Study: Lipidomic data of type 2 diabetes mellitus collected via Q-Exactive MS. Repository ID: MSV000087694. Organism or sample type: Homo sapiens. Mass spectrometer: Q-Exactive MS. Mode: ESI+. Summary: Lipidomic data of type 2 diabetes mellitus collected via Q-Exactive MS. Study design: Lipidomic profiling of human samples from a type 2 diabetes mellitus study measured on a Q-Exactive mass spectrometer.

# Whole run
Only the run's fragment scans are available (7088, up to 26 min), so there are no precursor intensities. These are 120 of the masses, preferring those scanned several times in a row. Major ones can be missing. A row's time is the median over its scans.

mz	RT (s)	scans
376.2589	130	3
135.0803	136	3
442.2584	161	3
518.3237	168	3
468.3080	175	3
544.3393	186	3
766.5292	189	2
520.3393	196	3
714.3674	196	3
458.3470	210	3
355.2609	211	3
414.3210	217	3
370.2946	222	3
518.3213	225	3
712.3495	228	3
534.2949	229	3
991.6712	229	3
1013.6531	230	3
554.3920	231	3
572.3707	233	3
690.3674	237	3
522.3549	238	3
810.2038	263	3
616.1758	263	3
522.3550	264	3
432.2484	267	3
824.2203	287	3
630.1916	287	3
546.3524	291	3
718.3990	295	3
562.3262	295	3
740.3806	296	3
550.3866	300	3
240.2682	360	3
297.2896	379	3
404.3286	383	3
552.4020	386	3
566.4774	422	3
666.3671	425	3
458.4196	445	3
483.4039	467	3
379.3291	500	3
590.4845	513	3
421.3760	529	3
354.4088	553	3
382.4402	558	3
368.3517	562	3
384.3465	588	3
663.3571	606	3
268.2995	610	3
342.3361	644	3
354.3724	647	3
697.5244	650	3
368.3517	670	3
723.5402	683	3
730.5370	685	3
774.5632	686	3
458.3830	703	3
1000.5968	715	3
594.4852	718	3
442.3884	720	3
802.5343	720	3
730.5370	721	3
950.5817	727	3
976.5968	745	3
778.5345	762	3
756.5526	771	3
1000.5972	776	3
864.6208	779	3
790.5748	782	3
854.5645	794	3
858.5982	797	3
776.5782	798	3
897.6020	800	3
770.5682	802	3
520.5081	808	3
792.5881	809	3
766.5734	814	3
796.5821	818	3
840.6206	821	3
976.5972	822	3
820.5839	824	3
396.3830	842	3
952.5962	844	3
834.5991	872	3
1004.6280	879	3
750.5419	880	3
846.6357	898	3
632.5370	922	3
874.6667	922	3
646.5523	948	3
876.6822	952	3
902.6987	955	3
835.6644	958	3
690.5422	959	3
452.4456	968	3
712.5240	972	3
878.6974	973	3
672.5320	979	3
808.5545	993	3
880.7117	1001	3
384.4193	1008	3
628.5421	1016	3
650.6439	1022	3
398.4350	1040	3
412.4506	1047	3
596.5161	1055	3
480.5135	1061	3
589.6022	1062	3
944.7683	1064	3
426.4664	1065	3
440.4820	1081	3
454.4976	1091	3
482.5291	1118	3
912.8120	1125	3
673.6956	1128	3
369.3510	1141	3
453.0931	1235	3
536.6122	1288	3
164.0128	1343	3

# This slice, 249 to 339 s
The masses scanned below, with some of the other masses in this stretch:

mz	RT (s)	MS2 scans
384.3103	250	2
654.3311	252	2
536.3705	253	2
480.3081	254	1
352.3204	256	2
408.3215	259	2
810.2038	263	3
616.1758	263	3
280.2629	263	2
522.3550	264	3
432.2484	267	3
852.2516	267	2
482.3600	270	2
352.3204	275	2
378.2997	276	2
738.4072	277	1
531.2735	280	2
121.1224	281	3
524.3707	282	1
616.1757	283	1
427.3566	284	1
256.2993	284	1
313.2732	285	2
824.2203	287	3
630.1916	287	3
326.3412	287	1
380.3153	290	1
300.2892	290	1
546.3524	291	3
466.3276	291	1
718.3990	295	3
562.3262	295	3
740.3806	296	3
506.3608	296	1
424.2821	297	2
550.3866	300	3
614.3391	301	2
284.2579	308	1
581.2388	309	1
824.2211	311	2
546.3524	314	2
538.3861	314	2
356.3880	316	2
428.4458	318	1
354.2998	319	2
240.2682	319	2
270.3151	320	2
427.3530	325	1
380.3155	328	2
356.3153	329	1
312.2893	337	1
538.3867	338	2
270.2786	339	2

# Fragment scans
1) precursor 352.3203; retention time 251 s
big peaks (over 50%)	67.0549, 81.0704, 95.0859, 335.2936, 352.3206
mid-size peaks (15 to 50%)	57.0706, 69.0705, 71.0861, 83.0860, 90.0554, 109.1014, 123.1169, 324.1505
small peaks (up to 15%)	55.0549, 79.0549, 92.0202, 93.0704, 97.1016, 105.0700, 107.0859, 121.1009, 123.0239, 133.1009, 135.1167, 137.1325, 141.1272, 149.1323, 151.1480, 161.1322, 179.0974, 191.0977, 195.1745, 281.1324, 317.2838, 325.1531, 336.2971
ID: The ion is C22H42NO2+.
Annotated peaks: 352.3206 precursor | 317.2838 C22H37O+ (H2O + NH3 lost) | 195.1745 C13H23O+ | 161.1322 C12H17+ | 151.1480 C11H19+ | 149.1323 C11H17+ | 141.1272 C9H17O+ | 137.1325 C10H17+ | 135.1167 C10H15+ | 133.1009 C10H13+ | 123.1169 C9H15+ | 121.1009 C9H13+ | 109.1014 C8H13+ | 107.0859 C8H11+ | 105.0700 C8H9+ | 97.1016 C7H13+ | 95.0859 C7H11+ | 93.0704 C7H9+ | 90.0554 C3H8NO2+ | 83.0860 C6H11+ | 81.0704 C6H9+ | 79.0549 C6H7+ | 71.0861 C5H11+ | 69.0705 C5H9+ | 67.0549 C5H7+ | 57.0706 C4H9+ | 55.0549 C4H7+

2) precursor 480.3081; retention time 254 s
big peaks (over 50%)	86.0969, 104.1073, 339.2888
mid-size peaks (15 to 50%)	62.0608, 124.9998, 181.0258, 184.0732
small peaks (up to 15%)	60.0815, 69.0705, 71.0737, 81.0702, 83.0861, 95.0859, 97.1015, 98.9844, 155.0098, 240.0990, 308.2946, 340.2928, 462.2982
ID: The ion is C23H47NO7P+. Likely class: Glycerophospholipids.
Annotated peaks: 462.2982 C23H45NO6P+ (H2O lost) | 339.2888 C21H39O3+ | 308.2946 C20H38NO+ | 240.0990 C8H19NO5P+ | 184.0732 C5H15NO4P+ | 181.0258 C5H10O5P+ | 155.0098 C3H8O5P+ | 124.9998 C2H6O4P+ | 104.1073 C5H14NO+ | 98.9844 H4O4P+ | 97.1015 C7H13+ | 95.0859 C7H11+ | 86.0969 C5H12N+ | 83.0861 C6H11+ | 81.0702 C6H9+ | 69.0705 C5H9+ | 62.0608 C2H8NO+ | 60.0815 C3H10N+

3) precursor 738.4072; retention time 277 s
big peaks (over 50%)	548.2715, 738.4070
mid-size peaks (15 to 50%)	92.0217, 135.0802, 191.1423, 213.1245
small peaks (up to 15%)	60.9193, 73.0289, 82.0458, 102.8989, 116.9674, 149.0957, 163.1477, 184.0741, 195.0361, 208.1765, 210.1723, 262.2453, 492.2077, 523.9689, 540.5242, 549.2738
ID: Small ions: 135.0802 C9H11O+, 73.0289 C3H5O2+.

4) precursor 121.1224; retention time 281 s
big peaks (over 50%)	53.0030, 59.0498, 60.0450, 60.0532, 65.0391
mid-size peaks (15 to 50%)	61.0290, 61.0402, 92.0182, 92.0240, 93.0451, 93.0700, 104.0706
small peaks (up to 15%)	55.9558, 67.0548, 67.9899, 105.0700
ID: Not annotated.

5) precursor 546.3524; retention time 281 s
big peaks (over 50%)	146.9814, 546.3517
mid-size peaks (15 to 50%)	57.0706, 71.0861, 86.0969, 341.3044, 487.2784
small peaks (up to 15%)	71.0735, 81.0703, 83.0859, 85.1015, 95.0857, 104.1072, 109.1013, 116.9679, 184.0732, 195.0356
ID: Likely formula C26H54NO7P ([M+Na]+, ion C26H54NNaO7P+). Likely class: Glycerophospholipids.
Annotated peaks: 546.3517 precursor | 146.9814 C2H5NaO4P+ | 109.1013 C8H13+ | 104.1072 C5H14NO+ | 95.0857 C7H11+ | 86.0969 C5H12N+ | 85.1015 C6H13+ | 83.0859 C6H11+ | 81.0703 C6H9+ | 71.0861 C5H11+ | 57.0706 C4H9+

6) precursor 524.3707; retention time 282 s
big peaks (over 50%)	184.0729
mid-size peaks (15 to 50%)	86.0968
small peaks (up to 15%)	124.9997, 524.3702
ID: The ion is C26H55NO7P+. Likely class: Glycerophospholipids.
Annotated peaks: 524.3702 precursor | 184.0729 C5H15NO4P+ | 124.9997 C2H6O4P+ | 86.0968 C5H12N+

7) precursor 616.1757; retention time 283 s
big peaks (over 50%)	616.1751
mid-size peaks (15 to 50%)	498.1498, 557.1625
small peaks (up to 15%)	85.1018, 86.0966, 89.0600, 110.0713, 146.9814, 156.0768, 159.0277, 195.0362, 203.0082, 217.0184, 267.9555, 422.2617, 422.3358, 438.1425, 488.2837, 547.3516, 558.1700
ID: Small ions: 156.0768 C6H10N3O2+, 110.0713 C5H8N3+, 89.0600 C4H9O2+, 86.0966 C5H12N+, 85.1018 C6H13+.

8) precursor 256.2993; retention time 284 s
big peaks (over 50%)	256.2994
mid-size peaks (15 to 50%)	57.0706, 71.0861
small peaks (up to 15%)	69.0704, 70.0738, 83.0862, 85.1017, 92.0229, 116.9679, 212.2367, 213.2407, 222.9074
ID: The ion is C17H38N+. Likely class: Organonitrogen compounds.
Annotated peaks: 256.2994 precursor | 212.2367 C14H30N+ (C3H8 lost) | 85.1017 C6H13+ | 83.0862 C6H11+ | 71.0861 C5H11+ | 69.0704 C5H9+ | 57.0706 C4H9+

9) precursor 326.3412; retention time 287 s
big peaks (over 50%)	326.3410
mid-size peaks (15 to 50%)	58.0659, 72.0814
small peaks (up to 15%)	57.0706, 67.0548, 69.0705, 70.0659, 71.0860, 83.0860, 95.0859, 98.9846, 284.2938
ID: The ion is C21H44NO+.
Annotated peaks: 326.3410 precursor | 95.0859 C7H11+ | 83.0860 C6H11+ | 72.0814 C4H10N+ | 71.0860 C5H11+ | 70.0659 C4H8N+ | 69.0705 C5H9+ | 67.0548 C5H7+ | 58.0659 C3H8N+ | 57.0706 C4H9+

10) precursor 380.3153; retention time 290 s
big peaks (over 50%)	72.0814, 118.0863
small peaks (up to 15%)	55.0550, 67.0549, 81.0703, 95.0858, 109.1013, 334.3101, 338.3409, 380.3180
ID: Likely formula C23H41NO3 ([M+H]+, ion C23H42NO3+). Likely class: Carboxylic acids and derivatives.
Annotated peaks: 380.3180 precursor | 334.3101 C22H40NO+ (CH2O2 lost) | 118.0863 C5H12NO2+ | 109.1013 C8H13+ | 95.0858 C7H11+ | 81.0703 C6H9+ | 72.0814 C4H10N+ | 67.0549 C5H7+ | 55.0550 C4H7+

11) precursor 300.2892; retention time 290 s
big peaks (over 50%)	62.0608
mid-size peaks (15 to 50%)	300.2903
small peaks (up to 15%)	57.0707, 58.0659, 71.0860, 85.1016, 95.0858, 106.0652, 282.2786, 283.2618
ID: Neutral formula C18H37NO2 ([M+H]+); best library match Palmitoylethanolamide, SMILES CCCCCCCCCCCCCCCC(=O)NCCO. Shorthand NAE 16:0. The spectrum does not place double bonds or branches. Class: Organic acids and derivatives > Carboximidic acids and derivatives.
Annotated peaks: 300.2903 precursor | 282.2786 C18H36NO+ (H2O lost) | 95.0858 C7H11+ | 85.1016 C6H13+ | 71.0860 C5H11+ | 62.0608 C2H8NO+ | 57.0707 C4H9+

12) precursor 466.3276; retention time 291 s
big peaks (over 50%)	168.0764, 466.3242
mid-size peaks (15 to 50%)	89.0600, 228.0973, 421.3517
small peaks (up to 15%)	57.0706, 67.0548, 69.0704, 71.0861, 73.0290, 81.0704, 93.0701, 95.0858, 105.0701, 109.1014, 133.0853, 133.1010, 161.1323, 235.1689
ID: Small ions: 161.1323 C12H17+, 109.1014 C8H13+, 95.0858 C7H11+, 89.0600 C4H9O2+, 81.0704 C6H9+, 73.0290 C3H5O2+, 71.0861 C5H11+, 69.0704 C5H9+. Commonly read as 89.0600 (polyethylene glycol unit), though other structures fit.

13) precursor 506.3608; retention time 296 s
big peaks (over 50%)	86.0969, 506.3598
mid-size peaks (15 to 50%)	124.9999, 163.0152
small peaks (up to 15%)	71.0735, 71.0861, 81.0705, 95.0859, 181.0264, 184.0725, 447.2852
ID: The ion is C26H53NO6P+. Likely class: Glycerophospholipids.
Annotated peaks: 506.3598 precursor | 181.0264 C5H10O5P+ | 163.0152 C5H8O4P+ | 124.9999 C2H6O4P+ | 95.0859 C7H11+ | 86.0969 C5H12N+ | 81.0705 C6H9+ | 71.0861 C5H11+

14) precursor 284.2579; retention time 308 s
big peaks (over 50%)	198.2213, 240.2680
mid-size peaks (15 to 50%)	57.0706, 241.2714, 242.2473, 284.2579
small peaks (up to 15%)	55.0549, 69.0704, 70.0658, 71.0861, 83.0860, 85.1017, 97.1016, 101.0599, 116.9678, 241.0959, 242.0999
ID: The ion is C17H34NO2+.
Annotated peaks: 284.2579 precursor | 242.2473 C15H32NO+ (C2H2O lost) | 240.2680 C16H34N+ (CO2 lost) | 198.2213 C13H28N+ (C4H6O2 lost) | 101.0599 C5H9O2+ | 97.1016 C7H13+ | 85.1017 C6H13+ | 83.0860 C6H11+ | 71.0861 C5H11+ | 70.0658 C4H8N+ | 69.0704 C5H9+ | 57.0706 C4H9+ | 55.0549 C4H7+

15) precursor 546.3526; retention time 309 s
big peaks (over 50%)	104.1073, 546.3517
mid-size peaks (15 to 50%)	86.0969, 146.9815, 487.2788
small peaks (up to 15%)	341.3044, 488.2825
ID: The ion is C26H54NNaO7P+. Likely class: Glycerophospholipids.
Annotated peaks: 546.3517 precursor | 487.2788 C23H45NaO7P+ (C3H9N lost) | 341.3044 C21H41O3+ | 146.9815 C2H5NaO4P+ | 104.1073 C5H14NO+ | 86.0969 C5H12N+

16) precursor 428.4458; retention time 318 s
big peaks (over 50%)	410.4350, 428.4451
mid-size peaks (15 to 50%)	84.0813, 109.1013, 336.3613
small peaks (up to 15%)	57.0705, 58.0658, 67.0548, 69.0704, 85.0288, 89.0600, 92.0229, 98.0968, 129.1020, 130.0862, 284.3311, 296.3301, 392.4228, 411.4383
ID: Likely formula C27H57NO2 ([M+H]+, ion C27H58NO2+).
Annotated peaks: 428.4451 precursor | 410.4350 C27H56NO+ (H2O lost) | 284.3311 C19H42N+ | 109.1013 C8H13+ | 98.0968 C6H12N+ | 84.0813 C5H10N+ | 69.0704 C5H9+ | 67.0548 C5H7+ | 58.0658 C3H8N+ | 57.0705 C4H9+

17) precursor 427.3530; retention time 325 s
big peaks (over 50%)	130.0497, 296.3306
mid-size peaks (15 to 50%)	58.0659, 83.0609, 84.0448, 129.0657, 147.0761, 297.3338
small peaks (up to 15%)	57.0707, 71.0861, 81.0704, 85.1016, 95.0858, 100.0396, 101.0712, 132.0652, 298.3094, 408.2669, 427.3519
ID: Likely formula C24H46N2O4 ([M+H]+, ion C24H47N2O4+). Likely class: Carboxylic acids and derivatives.
Annotated peaks: 427.3519 precursor | 147.0761 C5H11N2O3+ | 132.0652 C5H10NO3+ | 130.0497 C5H8NO3+ | 129.0657 C5H9N2O2+ | 101.0712 C4H9N2O+ | 100.0396 C4H6NO2+ | 95.0858 C7H11+ | 85.1016 C6H13+ | 84.0448 C4H6NO+ | 83.0609 C4H7N2+ | 81.0704 C6H9+ | 71.0861 C5H11+ | 58.0659 C3H8N+ | 57.0707 C4H9+

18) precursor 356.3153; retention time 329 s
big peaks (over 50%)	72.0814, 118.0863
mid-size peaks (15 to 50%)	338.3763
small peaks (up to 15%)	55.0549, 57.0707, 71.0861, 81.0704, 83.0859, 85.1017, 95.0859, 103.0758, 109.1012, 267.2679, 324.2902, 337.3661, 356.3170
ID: Likely formula C21H41NO3 ([M+H]+, ion C21H42NO3+). Likely class: Carboxylic acids and derivatives.
Annotated peaks: 356.3170 precursor | 324.2902 C20H38NO2+ (CH4O lost) | 267.2679 C18H35O+ (C3H7NO2 lost) | 118.0863 C5H12NO2+ | 109.1012 C8H13+ | 103.0758 C5H11O2+ | 95.0859 C7H11+ | 85.1017 C6H13+ | 83.0859 C6H11+ | 81.0704 C6H9+ | 72.0814 C4H10N+ | 71.0861 C5H11+ | 57.0707 C4H9+ | 55.0549 C4H7+

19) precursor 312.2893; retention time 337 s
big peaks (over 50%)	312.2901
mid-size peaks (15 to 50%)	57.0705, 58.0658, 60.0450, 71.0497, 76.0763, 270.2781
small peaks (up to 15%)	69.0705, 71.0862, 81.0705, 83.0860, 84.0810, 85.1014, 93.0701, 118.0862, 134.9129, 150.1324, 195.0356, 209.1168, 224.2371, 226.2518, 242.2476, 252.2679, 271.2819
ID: The ion is C19H38NO2+.
Annotated peaks: 312.2901 precursor | 242.2476 C15H32NO+ (C4H6O lost) | 224.2371 C15H30N+ (C4H8O2 lost) | 118.0862 C5H12NO2+ | 93.0701 C7H9+ | 85.1014 C6H13+ | 84.0810 C5H10N+ | 83.0860 C6H11+ | 81.0705 C6H9+ | 76.0763 C3H10NO+ | 71.0862 C5H11+ | 71.0497 C4H7O+ | 69.0705 C5H9+ | 60.0450 C2H6NO+ | 58.0658 C3H8N+ | 57.0705 C4H9+

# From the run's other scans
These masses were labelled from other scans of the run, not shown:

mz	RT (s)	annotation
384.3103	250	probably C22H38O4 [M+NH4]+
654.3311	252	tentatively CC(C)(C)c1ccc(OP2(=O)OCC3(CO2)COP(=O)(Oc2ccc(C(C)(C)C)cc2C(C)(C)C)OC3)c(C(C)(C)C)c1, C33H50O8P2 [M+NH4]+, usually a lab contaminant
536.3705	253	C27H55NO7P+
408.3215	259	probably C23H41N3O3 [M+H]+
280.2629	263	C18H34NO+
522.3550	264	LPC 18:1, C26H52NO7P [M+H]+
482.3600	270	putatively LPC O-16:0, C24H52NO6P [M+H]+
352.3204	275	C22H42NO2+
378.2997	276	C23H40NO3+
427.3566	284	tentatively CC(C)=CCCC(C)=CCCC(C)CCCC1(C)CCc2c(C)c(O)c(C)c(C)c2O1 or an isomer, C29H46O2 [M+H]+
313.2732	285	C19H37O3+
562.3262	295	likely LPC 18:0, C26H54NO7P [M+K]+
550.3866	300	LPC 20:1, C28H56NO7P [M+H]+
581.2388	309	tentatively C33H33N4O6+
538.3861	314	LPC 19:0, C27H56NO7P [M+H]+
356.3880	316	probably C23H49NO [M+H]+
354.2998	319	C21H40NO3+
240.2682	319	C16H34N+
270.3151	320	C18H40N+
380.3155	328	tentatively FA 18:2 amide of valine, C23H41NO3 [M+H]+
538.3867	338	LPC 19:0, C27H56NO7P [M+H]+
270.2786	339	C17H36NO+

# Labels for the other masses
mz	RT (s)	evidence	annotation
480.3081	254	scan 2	C23H47NO7P+
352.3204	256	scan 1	C22H42NO2+
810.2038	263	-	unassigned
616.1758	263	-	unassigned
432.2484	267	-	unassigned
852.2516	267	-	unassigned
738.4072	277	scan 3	unassigned
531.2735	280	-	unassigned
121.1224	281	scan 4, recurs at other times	unassigned (perhaps background, or a peak's tail)
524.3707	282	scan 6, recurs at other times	C26H55NO7P+ (perhaps background, or a peak's tail)
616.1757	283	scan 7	unassigned
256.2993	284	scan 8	C17H38N+
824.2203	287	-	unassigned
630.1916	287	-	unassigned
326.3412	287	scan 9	C21H44NO+
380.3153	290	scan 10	probably C23H41NO3 [M+H]+
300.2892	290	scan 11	putatively Palmitoylethanolamide or an isomer, C18H37NO2 [M+H]+
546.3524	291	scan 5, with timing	probably [M+Na]+ of the molecule that gives 562.3262 (likely LPC 18:0)
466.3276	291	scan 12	unassigned
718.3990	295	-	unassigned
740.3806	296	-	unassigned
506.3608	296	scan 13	C26H53NO6P+
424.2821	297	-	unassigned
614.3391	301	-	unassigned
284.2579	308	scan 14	C17H34NO2+
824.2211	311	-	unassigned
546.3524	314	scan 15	C26H54NNaO7P+
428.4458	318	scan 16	probably C27H57NO2 [M+H]+
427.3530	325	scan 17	probably C24H46N2O4 [M+H]+
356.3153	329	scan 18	probably C21H41NO3 [M+H]+
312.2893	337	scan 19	C19H38NO2+

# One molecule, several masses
- At 295 s, 2 masses probably come from one molecule, likely LPC 18:0 (C26H54NO7P): 562.3262 [M+K]+ and 546.3524 [M+Na]+.